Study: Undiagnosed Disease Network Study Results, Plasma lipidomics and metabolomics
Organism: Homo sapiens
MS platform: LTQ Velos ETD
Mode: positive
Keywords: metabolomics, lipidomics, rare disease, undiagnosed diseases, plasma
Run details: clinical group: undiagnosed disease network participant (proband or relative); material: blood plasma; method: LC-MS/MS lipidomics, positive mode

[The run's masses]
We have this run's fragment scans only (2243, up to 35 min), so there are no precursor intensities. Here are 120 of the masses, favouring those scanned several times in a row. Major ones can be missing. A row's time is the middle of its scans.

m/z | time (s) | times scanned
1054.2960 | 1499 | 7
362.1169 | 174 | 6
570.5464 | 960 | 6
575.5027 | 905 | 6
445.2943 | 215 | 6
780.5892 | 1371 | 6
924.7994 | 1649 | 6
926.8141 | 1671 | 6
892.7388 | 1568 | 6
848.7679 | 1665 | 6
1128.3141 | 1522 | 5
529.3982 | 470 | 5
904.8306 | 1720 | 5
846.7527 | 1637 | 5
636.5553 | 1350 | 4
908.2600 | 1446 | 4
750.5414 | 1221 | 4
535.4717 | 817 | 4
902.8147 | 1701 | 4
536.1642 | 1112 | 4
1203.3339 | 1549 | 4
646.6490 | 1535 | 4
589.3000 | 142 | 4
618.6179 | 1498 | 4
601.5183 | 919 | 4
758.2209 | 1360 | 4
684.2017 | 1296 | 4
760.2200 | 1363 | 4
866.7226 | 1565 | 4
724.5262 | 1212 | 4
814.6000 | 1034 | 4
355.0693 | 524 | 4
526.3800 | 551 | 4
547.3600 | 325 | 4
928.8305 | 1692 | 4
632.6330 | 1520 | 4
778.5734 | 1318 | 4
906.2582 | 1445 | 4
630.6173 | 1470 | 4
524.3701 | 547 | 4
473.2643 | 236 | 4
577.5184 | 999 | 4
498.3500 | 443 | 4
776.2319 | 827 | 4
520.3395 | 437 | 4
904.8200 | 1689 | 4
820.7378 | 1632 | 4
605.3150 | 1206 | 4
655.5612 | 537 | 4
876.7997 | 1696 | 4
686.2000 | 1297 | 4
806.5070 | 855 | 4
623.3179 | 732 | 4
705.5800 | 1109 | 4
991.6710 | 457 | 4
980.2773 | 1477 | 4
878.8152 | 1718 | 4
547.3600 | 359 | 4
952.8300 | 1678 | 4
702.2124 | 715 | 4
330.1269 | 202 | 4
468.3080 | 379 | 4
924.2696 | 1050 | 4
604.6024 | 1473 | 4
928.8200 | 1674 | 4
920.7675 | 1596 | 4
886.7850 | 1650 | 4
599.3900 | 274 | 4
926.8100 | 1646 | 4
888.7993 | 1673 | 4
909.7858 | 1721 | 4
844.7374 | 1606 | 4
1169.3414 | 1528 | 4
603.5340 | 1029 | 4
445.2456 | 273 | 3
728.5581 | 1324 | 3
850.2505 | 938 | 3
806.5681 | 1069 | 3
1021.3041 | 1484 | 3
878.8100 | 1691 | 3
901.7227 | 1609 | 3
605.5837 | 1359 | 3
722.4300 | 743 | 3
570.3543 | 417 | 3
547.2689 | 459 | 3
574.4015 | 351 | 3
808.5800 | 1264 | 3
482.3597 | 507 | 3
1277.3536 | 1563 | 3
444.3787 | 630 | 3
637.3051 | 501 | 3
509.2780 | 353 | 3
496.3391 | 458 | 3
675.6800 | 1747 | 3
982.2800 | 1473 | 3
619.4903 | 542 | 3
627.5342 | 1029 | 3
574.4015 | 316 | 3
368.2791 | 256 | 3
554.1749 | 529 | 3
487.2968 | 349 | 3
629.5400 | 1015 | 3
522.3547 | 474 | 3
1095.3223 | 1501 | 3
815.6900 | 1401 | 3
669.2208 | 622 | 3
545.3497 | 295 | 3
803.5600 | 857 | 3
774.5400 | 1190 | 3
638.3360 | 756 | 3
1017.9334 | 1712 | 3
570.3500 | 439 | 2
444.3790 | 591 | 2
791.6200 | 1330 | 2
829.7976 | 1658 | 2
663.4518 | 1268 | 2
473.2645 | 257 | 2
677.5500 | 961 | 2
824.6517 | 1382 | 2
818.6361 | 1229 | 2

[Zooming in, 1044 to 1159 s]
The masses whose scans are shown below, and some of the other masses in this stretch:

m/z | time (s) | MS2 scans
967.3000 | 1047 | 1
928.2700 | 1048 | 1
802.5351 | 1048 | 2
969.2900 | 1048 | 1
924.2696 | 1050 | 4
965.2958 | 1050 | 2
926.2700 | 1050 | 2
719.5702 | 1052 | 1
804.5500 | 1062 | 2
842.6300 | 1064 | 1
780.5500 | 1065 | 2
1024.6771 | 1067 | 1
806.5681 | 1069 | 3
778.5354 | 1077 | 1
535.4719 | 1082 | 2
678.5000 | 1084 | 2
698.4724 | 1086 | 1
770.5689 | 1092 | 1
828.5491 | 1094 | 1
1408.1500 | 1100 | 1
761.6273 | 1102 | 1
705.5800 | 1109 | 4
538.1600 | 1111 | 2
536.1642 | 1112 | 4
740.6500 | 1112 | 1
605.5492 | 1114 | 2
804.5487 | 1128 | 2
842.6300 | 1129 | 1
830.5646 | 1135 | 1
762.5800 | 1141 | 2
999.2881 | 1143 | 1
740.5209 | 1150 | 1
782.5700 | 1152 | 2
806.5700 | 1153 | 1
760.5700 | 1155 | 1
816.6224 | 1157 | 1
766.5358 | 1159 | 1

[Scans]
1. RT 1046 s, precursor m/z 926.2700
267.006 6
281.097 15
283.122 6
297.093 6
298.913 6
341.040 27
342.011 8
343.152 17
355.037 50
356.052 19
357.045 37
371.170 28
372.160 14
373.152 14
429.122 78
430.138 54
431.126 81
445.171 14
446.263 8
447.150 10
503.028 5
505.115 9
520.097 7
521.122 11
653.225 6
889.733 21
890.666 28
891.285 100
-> Likely siloxane background ion. A better scan would help confirm this.

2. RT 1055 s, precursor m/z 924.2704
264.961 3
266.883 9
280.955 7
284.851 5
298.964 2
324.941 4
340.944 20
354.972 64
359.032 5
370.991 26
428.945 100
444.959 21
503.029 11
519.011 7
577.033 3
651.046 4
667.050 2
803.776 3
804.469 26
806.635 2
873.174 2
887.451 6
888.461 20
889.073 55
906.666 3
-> Likely siloxane background ion. A better scan would help confirm this.

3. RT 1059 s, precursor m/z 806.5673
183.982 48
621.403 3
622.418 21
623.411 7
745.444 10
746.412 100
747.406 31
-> Ion formula probably C46H81NO8P+. A better scan would help confirm this. Much of the strong signal is not assigned to this ion.

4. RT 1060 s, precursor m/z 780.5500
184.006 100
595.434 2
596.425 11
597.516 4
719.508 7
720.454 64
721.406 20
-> Composition C44H79NO8P+; not identified further. A better scan would help confirm this.

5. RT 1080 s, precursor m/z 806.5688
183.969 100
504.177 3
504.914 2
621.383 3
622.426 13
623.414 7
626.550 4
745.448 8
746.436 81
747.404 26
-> Composition C46H81NO8P+; not identified further. A better scan would help confirm this. Much of the strong signal is not assigned to this ion.

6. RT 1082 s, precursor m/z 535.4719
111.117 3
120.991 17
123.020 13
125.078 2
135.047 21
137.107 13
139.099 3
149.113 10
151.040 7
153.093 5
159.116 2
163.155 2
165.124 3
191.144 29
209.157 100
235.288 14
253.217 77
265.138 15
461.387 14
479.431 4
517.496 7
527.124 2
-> Ion formula probably C34H63O4+. Much of the strong signal is not assigned to this ion.

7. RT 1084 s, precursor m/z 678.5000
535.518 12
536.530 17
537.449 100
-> Ion formula probably C44H69ClNO2+. A better scan would help confirm this.

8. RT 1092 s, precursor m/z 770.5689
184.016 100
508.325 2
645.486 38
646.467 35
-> Ion formula probably C43H81NO8P+.
Assigned peaks:
184.016: C7H7NO3P+
645.486: C36H70O7P+ (loss of C7H11NO)

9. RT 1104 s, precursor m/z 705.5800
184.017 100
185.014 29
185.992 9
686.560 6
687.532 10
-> Ion formula probably C40H82O7P+. A better scan would help confirm this.

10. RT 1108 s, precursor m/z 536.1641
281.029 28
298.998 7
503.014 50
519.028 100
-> Likely siloxane background ion. A better scan would help confirm this.

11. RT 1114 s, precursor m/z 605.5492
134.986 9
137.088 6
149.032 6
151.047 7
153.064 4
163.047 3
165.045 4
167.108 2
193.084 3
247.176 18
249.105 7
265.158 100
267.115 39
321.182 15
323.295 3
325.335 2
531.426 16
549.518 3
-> Composition C39H73O4+; not identified further. A better scan would help confirm this.

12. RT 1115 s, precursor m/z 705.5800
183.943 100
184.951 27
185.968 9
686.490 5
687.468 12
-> Ion formula probably C40H82O7P+. A better scan would help confirm this. Much of the strong signal is not assigned to this ion.

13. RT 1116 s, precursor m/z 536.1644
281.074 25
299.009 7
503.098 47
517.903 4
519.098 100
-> Likely siloxane background ion. A better scan would help confirm this.

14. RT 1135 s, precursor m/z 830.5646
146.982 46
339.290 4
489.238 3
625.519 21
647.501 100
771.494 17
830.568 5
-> Ion C46H82NNaO8P+, likely [M+Na]+ of C46H82NO8P; structure open. Likely class: Glycerophospholipids.
Assigned peaks:
146.982: C2H5NaO4P+
339.290: C21H39O3+
771.494: C43H73NaO8P+ (loss of C3H9N)
830.568: C46H82NNaO8P+ (precursor)

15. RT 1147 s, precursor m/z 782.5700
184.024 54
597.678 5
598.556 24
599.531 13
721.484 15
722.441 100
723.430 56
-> Composition C44H81NO8P+; not identified further. A better scan would help confirm this. Much of the strong signal is not assigned to this ion.

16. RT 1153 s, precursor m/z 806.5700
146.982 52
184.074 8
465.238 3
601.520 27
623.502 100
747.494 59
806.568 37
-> Likely the lipid PC 36:3 (C44H82NO8P, [M+Na]+).
Assigned peaks:
146.982: C2H5NaO4P+
601.520: C39H69O4+
747.494: C41H73NaO8P+ (loss of C3H9N)
806.568: C44H82NNaO8P+ (precursor)

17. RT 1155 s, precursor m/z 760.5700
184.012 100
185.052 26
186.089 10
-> Ion formula probably C45H78NO8+. A better scan would help confirm this. Much of the strong signal is not assigned to this ion.

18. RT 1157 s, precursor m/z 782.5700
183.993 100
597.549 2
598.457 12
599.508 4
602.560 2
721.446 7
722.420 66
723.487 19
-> Ion formula probably C44H81NO8P+. A better scan would help confirm this.
Assigned peaks:
183.993: C7H5O4P+•

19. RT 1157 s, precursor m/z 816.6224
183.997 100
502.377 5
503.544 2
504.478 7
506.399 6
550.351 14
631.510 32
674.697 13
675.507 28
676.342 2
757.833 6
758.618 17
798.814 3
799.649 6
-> Ion formula probably C44H87N3O8P+. This ion alone may not settle the call.

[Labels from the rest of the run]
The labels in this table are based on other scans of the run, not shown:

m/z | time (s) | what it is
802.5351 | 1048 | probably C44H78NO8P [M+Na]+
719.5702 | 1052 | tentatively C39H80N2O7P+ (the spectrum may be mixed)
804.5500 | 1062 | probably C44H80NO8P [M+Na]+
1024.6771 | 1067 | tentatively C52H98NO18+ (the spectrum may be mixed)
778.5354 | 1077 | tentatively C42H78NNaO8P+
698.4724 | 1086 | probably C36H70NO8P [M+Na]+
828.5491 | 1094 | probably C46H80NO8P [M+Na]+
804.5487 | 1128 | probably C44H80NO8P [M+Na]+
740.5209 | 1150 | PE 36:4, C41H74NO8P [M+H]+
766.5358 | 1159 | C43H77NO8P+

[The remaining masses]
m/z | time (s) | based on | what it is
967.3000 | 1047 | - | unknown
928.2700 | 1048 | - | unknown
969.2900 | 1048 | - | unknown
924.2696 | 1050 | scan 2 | probably a siloxane background ion
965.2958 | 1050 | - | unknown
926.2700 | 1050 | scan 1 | probably a siloxane background ion
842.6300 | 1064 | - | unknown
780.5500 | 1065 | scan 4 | probably C44H79NO8P+
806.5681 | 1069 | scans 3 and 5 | tentatively C46H81NO8P+ (the spectrum may be mixed)
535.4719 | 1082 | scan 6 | tentatively C34H63O4+ (the spectrum may be mixed)
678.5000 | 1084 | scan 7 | tentatively C44H69ClNO2+
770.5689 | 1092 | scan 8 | tentatively C43H81NO8P+
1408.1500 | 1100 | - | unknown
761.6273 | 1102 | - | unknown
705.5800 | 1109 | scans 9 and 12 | tentatively C40H82O7P+
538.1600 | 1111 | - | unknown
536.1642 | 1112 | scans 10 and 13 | probably a siloxane background ion
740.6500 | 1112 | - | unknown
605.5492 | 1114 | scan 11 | probably C39H73O4+
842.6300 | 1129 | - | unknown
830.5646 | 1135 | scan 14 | probably C46H82NO8P [M+Na]+
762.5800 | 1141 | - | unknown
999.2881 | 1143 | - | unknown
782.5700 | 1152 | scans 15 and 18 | probably C44H81NO8P+ (the spectrum may be mixed)
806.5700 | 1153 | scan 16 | likely PC 36:3, C44H82NO8P [M+Na]+
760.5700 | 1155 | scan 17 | tentatively C45H78NO8+ (the spectrum may be mixed)
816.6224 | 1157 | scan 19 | tentatively C44H87N3O8P+